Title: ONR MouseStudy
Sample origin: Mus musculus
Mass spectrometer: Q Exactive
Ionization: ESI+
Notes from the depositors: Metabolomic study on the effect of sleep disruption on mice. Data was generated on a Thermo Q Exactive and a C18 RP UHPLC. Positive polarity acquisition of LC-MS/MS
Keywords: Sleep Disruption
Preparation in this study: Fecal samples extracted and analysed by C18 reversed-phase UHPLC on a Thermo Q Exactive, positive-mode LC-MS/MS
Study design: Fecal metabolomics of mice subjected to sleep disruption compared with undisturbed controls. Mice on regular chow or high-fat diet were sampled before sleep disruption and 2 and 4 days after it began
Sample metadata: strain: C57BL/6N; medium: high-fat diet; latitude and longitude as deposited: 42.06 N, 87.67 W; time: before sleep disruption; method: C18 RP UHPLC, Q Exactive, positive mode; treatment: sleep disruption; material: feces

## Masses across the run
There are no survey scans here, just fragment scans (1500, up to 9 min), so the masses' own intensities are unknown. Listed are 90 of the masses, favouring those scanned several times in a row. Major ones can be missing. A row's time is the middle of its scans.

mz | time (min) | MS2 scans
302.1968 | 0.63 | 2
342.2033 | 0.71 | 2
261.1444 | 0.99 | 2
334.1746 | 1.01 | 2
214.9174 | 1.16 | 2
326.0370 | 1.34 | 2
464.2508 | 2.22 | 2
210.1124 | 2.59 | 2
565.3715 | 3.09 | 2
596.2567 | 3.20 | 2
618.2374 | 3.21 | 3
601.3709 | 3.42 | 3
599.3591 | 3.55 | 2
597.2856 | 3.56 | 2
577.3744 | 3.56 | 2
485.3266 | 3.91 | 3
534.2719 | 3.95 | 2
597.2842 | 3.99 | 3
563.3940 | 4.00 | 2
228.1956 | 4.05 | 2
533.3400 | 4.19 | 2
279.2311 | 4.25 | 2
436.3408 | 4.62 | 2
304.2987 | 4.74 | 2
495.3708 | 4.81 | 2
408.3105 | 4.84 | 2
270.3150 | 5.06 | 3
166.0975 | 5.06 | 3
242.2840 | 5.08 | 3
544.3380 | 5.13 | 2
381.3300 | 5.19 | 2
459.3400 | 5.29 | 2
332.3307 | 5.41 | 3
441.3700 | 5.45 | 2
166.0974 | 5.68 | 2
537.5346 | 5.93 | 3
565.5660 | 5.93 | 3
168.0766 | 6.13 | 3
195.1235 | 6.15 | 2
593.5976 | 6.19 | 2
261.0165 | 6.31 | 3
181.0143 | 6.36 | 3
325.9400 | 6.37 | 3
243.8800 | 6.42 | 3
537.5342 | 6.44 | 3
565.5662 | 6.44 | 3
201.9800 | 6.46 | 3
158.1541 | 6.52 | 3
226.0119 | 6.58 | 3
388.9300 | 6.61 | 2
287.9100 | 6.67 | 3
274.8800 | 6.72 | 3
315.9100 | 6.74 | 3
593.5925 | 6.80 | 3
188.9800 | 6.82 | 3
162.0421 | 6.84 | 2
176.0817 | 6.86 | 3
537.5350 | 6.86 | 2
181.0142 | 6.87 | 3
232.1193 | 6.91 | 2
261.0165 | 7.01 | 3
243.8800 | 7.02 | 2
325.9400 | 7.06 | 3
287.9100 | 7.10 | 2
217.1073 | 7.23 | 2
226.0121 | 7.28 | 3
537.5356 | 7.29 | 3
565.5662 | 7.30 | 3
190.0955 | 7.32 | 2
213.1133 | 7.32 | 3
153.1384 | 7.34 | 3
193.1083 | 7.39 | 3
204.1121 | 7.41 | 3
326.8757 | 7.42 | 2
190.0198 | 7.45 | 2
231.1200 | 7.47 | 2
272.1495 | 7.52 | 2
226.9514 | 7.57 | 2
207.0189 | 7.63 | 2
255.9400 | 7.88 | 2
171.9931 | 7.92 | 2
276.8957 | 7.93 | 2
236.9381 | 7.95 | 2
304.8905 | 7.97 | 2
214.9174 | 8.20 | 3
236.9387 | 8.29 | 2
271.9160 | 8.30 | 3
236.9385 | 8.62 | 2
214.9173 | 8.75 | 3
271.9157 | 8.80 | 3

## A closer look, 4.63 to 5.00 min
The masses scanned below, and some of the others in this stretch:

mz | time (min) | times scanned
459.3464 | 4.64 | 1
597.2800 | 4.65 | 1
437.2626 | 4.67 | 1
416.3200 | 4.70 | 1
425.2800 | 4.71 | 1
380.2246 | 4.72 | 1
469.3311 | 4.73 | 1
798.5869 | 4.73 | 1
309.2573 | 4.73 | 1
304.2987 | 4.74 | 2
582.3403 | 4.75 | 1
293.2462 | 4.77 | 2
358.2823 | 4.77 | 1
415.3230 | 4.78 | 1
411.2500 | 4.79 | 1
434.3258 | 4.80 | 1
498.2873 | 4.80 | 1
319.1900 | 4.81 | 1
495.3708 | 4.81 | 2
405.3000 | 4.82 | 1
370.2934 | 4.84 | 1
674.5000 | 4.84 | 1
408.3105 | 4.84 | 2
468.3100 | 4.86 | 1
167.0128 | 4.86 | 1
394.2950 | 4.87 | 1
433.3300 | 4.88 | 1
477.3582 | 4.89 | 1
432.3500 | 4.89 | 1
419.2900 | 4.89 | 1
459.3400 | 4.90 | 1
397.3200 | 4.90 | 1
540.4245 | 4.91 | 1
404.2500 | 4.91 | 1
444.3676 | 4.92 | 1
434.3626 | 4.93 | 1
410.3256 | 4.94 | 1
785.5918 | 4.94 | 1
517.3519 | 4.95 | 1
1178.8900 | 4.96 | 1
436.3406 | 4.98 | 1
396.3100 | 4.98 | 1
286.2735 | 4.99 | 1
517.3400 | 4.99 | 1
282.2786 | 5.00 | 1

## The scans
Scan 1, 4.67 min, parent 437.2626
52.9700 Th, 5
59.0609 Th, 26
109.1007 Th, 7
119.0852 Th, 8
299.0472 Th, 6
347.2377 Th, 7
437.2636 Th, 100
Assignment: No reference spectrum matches. Candidate ion formulas, none certain: C27H37N2OS+, score 0.18. Low-mass fragments fit 119.0852 C9H11+, 109.1007 C8H13+, 59.0609 C2H7N2+.

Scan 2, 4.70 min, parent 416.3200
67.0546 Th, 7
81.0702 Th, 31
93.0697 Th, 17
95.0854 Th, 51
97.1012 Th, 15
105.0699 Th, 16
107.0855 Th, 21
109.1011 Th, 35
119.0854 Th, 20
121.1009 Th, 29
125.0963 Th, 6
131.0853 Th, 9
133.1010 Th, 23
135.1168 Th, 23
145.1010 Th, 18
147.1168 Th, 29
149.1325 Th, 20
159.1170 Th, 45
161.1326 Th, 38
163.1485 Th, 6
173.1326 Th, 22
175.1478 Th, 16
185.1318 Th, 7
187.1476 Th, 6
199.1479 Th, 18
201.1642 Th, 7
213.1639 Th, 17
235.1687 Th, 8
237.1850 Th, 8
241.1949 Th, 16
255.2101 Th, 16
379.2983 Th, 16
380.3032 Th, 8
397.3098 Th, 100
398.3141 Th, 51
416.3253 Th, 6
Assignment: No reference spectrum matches. No formula scored well. Low-mass fragments fit 173.1326 C13H17+, 163.1485 C12H19+, 161.1326 C12H17+, 159.1170 C12H15+, 149.1325 C11H17+, 147.1168 C11H15+, 145.1010 C11H13+, 135.1168 C10H15+, 133.1010 C10H13+, 131.0853 C10H11+, 121.1009 C9H13+, 119.0854 C9H11+, 109.1011 C8H13+, 107.0855 C8H11+, 105.0699 C8H9+, 97.1012 C7H13+, 95.0854 C7H11+, 93.0697 C7H9+, 81.0702 C6H9+, 67.0546 C5H7+.

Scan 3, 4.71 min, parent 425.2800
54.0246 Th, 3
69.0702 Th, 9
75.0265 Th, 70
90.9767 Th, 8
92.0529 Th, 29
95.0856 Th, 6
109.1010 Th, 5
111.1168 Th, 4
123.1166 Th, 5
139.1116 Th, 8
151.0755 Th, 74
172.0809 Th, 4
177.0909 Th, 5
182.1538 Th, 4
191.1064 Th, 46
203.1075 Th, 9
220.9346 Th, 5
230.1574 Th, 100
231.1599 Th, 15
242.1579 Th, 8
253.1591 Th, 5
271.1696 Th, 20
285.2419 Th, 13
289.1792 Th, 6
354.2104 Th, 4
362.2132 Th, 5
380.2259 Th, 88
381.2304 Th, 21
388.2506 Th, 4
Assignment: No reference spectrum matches. No formula scored well. Low-mass fragments fit 95.0856 C7H11+, 69.0702 C5H9+.

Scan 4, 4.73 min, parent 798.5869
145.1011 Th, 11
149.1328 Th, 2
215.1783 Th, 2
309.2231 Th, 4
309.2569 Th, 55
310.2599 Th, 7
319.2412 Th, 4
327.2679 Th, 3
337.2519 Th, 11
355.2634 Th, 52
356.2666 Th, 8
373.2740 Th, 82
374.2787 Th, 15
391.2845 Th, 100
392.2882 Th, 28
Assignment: Likely 12-Ketolithocholic acid, CC(CCC(=O)O)C1CCC2C3CCC4CC(O)CCC4(C)C3CC(=O)C12C or a close isomer (C24H38O4, [2M+NH4]+). This ion alone may not settle the call.
Peak assignments: m/z 145.1011 C11H13+ | m/z 309.2569 C23H33+ | m/z 337.2519 C24H33O+ | m/z 355.2634 C24H35O2+ | m/z 373.2740 C24H37O3+ | m/z 391.2845 C24H39O4+

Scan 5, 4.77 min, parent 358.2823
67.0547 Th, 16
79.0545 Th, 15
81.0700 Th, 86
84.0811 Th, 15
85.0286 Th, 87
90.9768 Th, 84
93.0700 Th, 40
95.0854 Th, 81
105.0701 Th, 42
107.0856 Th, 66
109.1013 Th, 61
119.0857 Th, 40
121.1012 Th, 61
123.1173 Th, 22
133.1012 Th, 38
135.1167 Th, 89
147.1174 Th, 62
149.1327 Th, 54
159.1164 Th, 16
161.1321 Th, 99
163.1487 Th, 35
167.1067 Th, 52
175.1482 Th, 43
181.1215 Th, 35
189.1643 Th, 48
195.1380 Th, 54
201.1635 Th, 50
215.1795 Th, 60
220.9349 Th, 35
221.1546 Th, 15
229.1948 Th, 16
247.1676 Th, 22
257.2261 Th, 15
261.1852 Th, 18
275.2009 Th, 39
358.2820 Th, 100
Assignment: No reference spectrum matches. No formula scored well. Low-mass fragments fit 163.1487 C12H19+, 161.1321 C12H17+, 159.1164 C12H15+, 149.1327 C11H17+, 147.1174 C11H15+, 135.1167 C10H15+, 133.1012 C10H13+, 123.1173 C9H15+, 121.1012 C9H13+, 119.0857 C9H11+, 109.1013 C8H13+, 107.0856 C8H11+, 105.0701 C8H9+, 95.0854 C7H11+, 93.0700 C7H9+, 85.0286 C4H5O2+, 84.0811 C5H10N+, 81.0700 C6H9+, 79.0545 C6H7+, 67.0547 C5H7+.

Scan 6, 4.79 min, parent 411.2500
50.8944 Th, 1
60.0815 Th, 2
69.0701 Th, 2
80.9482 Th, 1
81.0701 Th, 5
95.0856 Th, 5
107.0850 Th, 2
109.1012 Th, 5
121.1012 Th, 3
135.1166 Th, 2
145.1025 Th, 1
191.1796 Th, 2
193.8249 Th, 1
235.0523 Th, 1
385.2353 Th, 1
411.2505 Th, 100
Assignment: Ion formula probably C24H36NaO4+. A better scan would help confirm this.
Peak assignments: m/z 69.0701 C5H9+ | m/z 81.0701 C6H9+ | m/z 95.0856 C7H11+ | m/z 107.0850 C8H11+ | m/z 109.1012 C8H13+ | m/z 121.1012 C9H13+ | m/z 135.1166 C10H15+ | m/z 191.1796 C14H23+ | m/z 411.2505 precursor

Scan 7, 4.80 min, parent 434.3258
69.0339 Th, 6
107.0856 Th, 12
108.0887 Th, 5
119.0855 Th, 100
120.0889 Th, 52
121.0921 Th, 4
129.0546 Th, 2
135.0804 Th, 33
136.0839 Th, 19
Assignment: The ion is C26H44NO4+. A better scan would help confirm this.
Peak assignments: m/z 69.0339 C4H5O+ | m/z 107.0856 C8H11+ | m/z 119.0855 C9H11+ | m/z 135.0804 C9H11O+

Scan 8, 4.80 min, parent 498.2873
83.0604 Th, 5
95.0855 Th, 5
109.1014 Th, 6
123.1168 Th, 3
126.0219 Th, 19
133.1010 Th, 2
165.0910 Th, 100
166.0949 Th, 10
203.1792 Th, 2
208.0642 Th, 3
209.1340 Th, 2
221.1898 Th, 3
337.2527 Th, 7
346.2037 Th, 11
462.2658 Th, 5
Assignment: Likely formula C26H43NO6S ([M+H]+, ion C26H44NO6S+).
Peak assignments: m/z 95.0855 C7H11+ | m/z 109.1014 C8H13+ | m/z 126.0219 C2H8NO3S+ | m/z 165.0910 C10H13O2+ | m/z 337.2527 C24H33O+ | m/z 462.2658 C26H40NO4S+ (2 H2O lost)
Candidates for C26H43NO6S [M+H]+, with the chance of each: 0.15 Cc1c(C)c2c(c(C)c1O)CCC(C)(CCCC(C)CCCC(C)C(=O)NCCS(=O)(=O)O)O2 (in silico) | 0.85 none of these

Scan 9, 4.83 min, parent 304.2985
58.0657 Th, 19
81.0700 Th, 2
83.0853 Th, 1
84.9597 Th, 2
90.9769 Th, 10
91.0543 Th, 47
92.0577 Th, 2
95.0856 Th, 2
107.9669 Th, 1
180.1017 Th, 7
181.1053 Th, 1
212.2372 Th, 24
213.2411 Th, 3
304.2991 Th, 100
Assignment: Likely Benzododecinium, CCCCCCCCCCCC[N+](C)(C)Cc1ccccc1 or a close isomer (C21H38N, [M]+).
Peak assignments: m/z 58.0657 C3H8N+ | m/z 81.0700 C6H9+ | m/z 91.0543 C7H7+ | m/z 95.0856 C7H11+ | m/z 212.2372 C14H30N+ (C7H8 lost) | m/z 304.2991 precursor

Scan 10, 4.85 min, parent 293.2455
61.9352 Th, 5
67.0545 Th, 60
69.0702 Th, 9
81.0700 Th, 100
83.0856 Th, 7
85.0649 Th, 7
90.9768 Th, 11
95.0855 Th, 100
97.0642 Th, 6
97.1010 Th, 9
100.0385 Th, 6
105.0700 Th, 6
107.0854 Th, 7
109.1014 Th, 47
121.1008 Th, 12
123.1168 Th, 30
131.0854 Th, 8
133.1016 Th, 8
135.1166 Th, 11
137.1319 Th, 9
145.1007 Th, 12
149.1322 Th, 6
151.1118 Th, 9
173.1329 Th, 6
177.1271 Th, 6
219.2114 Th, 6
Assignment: Tentatively the lipid FA 18:3 methyl ester (C19H32O2, [M+H]+). A better scan would help confirm this.
Peak assignments: m/z 67.0545 C5H7+ | m/z 69.0702 C5H9+ | m/z 81.0700 C6H9+ | m/z 83.0856 C6H11+ | m/z 85.0649 C5H9O+ | m/z 95.0855 C7H11+ (C12H22O2 lost) | m/z 97.0642 C6H9O+ (C13H24O lost) | m/z 97.1010 C7H13+ (C12H20O2 lost) | m/z 105.0700 C8H9+ (C11H24O2 lost) | m/z 107.0854 C8H11+ (C11H22O2 lost) | m/z 109.1014 C8H13+ (C11H20O2 lost) | m/z 121.1008 C9H13+ (C10H20O2 lost) | m/z 123.1168 C9H15+ (C10H18O2 lost) | m/z 131.0854 C10H11+ | m/z 133.1016 C10H13+ (C9H20O2 lost) | m/z 135.1166 C10H15+ (C9H18O2 lost) | m/z 137.1319 C10H17+ (C9H16O2 lost) | m/z 145.1007 C11H13+ | m/z 149.1322 C11H17+ (C8H16O2 lost) | m/z 151.1118 C10H15O+ (C9H18O lost) | m/z 177.1271 C12H17O+ (C7H16O lost) | m/z 219.2114 C16H27+ (C3H6O2 lost)

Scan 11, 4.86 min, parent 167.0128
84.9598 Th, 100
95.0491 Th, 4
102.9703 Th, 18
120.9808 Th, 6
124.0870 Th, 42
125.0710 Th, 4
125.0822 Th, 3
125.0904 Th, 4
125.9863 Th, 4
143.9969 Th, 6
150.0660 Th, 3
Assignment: Likely calcium adduct ion: CaC5H7N2O2+.

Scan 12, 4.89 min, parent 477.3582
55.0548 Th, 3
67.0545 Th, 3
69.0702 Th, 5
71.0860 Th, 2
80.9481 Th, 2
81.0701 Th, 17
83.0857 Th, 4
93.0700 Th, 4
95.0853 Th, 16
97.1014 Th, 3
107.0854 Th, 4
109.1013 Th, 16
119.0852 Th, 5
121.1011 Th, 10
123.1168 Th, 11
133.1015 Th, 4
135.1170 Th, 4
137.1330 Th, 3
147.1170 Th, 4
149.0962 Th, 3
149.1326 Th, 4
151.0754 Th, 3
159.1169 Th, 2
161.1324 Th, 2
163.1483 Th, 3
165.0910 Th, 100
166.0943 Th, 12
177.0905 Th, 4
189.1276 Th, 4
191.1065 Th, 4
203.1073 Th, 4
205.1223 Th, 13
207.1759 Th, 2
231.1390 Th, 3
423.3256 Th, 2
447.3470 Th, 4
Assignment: Likely formula C29H48O5 ([M+H]+, ion C29H49O5+). Likely class: Prenol lipids.
Peak assignments: m/z 69.0702 C5H9+ | m/z 81.0701 C6H9+ | m/z 83.0857 C6H11+ | m/z 93.0700 C7H9+ | m/z 95.0853 C7H11+ | m/z 109.1013 C8H13+ | m/z 119.0852 C9H11+ | m/z 121.1011 C9H13+ | m/z 123.1168 C9H15+ | m/z 165.0910 C10H13O2+ | m/z 205.1223 C13H17O2+

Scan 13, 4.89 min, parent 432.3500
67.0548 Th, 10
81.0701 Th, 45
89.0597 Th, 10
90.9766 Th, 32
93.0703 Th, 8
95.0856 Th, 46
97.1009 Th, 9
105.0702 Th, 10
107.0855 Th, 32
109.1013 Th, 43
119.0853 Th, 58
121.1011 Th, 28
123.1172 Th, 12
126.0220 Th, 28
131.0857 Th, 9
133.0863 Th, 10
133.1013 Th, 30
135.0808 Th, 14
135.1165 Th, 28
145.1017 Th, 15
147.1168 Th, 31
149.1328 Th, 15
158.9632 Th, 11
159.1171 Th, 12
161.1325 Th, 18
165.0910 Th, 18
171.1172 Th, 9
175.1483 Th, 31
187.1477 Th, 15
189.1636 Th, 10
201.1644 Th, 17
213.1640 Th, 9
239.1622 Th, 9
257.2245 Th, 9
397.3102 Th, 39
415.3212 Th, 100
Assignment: Likely formula C27H42O3 ([M+NH4]+, ion C27H46NO3+).
Peak assignments: m/z 67.0548 C5H7+ | m/z 81.0701 C6H9+ | m/z 93.0703 C7H9+ | m/z 95.0856 C7H11+ | m/z 97.1009 C7H13+ | m/z 105.0702 C8H9+ | m/z 107.0855 C8H11+ | m/z 109.1013 C8H13+ | m/z 119.0853 C9H11+ | m/z 121.1011 C9H13+ | m/z 123.1172 C9H15+ | m/z 131.0857 C10H11+ | m/z 133.1013 C10H13+ | m/z 135.0808 C9H11O+ | m/z 135.1165 C10H15+ | m/z 145.1017 C11H13+ | m/z 147.1168 C11H15+ | m/z 149.1328 C11H17+ | m/z 159.1171 C12H15+ | m/z 161.1325 C12H17+ | m/z 165.0910 C10H13O2+ | m/z 171.1172 C13H15+ | m/z 175.1483 C13H19+ | m/z 187.1477 C14H19+ | m/z 189.1636 C14H21+ | m/z 201.1644 C15H21+ | m/z 213.1640 C16H21+ | m/z 397.3102 C27H41O2+ (H2O + NH3 lost) | m/z 415.3212 C27H43O3+ (NH3 lost)

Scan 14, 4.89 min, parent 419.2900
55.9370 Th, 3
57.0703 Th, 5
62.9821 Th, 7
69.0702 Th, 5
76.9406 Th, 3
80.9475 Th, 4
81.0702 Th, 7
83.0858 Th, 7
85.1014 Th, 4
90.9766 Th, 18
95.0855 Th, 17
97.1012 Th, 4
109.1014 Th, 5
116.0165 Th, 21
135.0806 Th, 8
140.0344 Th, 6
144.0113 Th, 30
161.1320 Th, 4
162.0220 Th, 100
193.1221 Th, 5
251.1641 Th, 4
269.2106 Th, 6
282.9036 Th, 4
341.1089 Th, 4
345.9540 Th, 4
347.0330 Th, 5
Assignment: Ion formula probably C27H40NaO2+. This ion alone may not settle the call. Much of the strong signal is not assigned to this ion.

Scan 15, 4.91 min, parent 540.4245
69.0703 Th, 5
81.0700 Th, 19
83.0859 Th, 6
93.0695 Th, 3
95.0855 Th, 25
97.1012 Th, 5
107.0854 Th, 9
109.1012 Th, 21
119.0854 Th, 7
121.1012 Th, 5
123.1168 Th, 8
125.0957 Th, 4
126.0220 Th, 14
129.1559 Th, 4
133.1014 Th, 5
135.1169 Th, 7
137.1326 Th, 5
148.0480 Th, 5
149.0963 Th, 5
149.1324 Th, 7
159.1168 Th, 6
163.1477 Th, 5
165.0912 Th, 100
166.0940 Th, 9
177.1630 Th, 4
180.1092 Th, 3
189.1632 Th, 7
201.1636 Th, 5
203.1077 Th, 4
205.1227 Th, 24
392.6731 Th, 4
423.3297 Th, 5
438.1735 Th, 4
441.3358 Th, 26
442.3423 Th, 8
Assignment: Likely formula C31H54O6 ([M+NH4]+, ion C31H58NO6+). A better scan would help confirm this.
Peak assignments: m/z 69.0703 C5H9+ | m/z 81.0700 C6H9+ | m/z 83.0859 C6H11+ | m/z 95.0855 C7H11+ | m/z 97.1012 C7H13+ | m/z 107.0854 C8H11+ | m/z 109.1012 C8H13+ | m/z 119.0854 C9H11+ | m/z 121.1012 C9H13+ | m/z 123.1168 C9H15+ | m/z 125.0957 C8H13O+ | m/z 133.1014 C10H13+ | m/z 135.1169 C10H15+ | m/z 137.1326 C10H17+ | m/z 149.0963 C10H13O+ | m/z 149.1324 C11H17+ | m/z 159.1168 C12H15+ | m/z 163.1477 C12H19+ | m/z 165.0912 C10H13O2+ | m/z 177.1630 C13H21+ | m/z 189.1632 C14H21+ | m/z 201.1636 C15H21+ | m/z 203.1077 C13H15O2+ | m/z 205.1227 C13H17O2+ | m/z 441.3358 C29H45O3+

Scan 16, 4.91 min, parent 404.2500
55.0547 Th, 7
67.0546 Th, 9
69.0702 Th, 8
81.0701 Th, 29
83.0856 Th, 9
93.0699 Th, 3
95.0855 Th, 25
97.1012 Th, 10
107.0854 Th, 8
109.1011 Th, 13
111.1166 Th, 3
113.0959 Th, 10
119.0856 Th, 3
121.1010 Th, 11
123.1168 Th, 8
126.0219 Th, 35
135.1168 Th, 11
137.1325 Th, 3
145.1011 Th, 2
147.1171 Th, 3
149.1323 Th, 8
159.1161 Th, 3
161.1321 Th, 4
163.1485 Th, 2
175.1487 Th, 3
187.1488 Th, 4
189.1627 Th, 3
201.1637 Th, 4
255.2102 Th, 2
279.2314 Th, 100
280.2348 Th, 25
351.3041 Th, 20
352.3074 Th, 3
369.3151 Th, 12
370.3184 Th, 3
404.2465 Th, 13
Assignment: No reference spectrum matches. No formula scored well. Low-mass fragments fit 149.1323 C11H17+, 135.1168 C10H15+, 123.1168 C9H15+, 121.1010 C9H13+, 109.1011 C8H13+, 107.0854 C8H11+, 97.1012 C7H13+, 95.0855 C7H11+, 83.0856 C6H11+, 81.0701 C6H9+, 69.0702 C5H9+, 67.0546 C5H7+, 55.0547 C4H7+.

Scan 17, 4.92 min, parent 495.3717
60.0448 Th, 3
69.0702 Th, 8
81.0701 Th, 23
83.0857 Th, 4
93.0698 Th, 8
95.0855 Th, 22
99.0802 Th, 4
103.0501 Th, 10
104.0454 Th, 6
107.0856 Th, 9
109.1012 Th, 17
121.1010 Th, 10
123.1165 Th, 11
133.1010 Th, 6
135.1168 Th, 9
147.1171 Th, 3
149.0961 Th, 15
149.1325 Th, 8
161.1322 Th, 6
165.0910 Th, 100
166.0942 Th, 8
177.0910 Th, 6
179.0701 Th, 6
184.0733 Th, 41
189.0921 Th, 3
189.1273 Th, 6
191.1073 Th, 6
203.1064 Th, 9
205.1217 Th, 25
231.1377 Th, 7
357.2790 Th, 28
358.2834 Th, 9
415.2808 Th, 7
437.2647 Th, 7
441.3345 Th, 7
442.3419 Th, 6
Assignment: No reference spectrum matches. No formula scored well. Low-mass fragments fit 161.1322 C12H17+, 149.1325 C11H17+, 135.1168 C10H15+, 133.1010 C10H13+, 123.1165 C9H15+, 121.1010 C9H13+, 109.1012 C8H13+, 107.0856 C8H11+, 95.0855 C7H11+, 93.0698 C7H9+, 81.0701 C6H9+, 69.0702 C5H9+.

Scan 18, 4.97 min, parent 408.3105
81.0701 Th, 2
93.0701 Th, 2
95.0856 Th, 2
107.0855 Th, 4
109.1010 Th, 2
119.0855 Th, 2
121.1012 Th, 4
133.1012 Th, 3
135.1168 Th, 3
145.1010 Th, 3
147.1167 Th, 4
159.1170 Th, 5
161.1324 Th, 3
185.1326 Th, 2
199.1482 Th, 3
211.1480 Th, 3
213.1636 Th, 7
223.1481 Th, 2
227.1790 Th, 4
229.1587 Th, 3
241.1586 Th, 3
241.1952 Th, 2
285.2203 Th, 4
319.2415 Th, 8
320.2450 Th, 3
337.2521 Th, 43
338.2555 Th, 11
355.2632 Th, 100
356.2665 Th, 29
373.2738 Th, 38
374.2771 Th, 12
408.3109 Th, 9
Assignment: Tentatively 7alpha-hydroxy-3-oxo-5beta-cholan-24-oate, CC(CCC(=O)O)C1CCC2C3C(O)CC4CC(=O)CCC4(C)C3CCC12C or a related isomer (C24H38O4, [M+NH4]+). Likely class: Steroids and steroid derivatives.
Peak assignments: m/z 147.1167 C11H15+ | m/z 159.1170 C12H15+ | m/z 213.1636 C16H21+ | m/z 319.2415 C24H31+ | m/z 337.2521 C24H33O+ | m/z 355.2632 C24H35O2+ (2 H2O + NH3 lost) | m/z 373.2738 C24H37O3+ (H2O + NH3 lost) | m/z 408.3109 precursor
Candidates for C24H38O4 [M+NH4]+, with the chance of each: 0.41 7alpha-hydroxy-3-oxo-5beta-cholan-24-oate, CC(CCC(=O)O)C1CCC2C3C(O)CC4CC(=O)CCC4(C)C3CCC12C | 0.24 12alpha-hydroxy-3-oxo-5beta-cholan-24-oate, CC(CCC(=O)O)C1CCC2C3CCC4CC(=O)CCC4(C)C3CC(O)C12C | 0.06 3beta-Hydroxy-11-oxo-5beta-cholan-24-oic Acid, CC(CCC(=O)O)C1CCC2C3CCC4CC(O)CCC4(C)C3C(=O)CC12C | 0.05 CC(CCC(=O)O)C1CCC2C3CC(=O)C4CC(O)CCC4(C)C3CCC12C | 0.24 none of these

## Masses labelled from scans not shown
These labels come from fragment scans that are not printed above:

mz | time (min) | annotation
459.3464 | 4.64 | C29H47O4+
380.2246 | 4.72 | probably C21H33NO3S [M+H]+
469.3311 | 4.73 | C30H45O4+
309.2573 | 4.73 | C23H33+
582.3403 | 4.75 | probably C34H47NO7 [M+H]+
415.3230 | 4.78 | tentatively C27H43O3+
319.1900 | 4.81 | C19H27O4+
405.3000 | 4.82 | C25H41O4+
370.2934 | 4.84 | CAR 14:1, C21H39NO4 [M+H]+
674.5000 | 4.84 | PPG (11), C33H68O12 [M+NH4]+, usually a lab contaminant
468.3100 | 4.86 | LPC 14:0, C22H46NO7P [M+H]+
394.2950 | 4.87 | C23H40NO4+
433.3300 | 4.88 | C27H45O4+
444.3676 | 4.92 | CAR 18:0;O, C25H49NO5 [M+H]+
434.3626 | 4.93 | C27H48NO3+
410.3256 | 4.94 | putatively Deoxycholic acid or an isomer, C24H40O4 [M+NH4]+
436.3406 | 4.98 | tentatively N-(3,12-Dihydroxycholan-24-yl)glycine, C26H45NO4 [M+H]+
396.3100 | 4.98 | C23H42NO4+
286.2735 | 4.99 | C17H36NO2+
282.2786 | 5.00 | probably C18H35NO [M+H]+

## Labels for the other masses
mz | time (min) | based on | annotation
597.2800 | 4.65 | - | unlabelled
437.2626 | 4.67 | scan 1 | unlabelled
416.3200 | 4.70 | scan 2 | unlabelled
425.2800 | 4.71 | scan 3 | unlabelled
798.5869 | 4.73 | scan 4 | likely 12-Ketolithocholic acid or an isomer, C24H38O4 [2M+NH4]+
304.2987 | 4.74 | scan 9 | likely Benzododecinium or an isomer, C21H38N [M]+, usually a lab contaminant
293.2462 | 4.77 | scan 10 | tentatively FA 18:3 methyl ester, C19H32O2 [M+H]+
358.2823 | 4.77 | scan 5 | unlabelled
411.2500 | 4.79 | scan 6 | tentatively C24H36NaO4+
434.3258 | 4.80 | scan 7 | probably C26H44NO4+
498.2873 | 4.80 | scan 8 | probably C26H43NO6S [M+H]+
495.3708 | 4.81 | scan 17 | unlabelled
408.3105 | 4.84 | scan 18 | tentatively 7alpha-hydroxy-3-oxo-5beta-cholan-24-oate or an isomer, C24H38O4 [M+NH4]+
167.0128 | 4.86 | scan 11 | probably a calcium adduct ion
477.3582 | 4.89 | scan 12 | probably C29H48O5 [M+H]+
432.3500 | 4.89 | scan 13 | probably C27H42O3 [M+NH4]+
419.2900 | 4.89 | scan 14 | tentatively C27H40NaO2+ (the spectrum may be mixed)
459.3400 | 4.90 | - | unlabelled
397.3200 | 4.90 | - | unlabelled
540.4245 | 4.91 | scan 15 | probably C31H54O6 [M+NH4]+
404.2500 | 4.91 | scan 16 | unlabelled
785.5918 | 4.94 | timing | probably [2M+H]+ of the molecule that gives 410.3256 (putatively Deoxycholic acid or an isomer)
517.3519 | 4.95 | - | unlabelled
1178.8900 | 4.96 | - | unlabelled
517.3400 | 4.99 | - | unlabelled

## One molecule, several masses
- At 4.94 min, 2 masses probably come from one molecule, putatively Deoxycholic acid or an isomer (C24H40O4): 410.3256 [M+NH4]+ and 785.5918 [2M+H]+.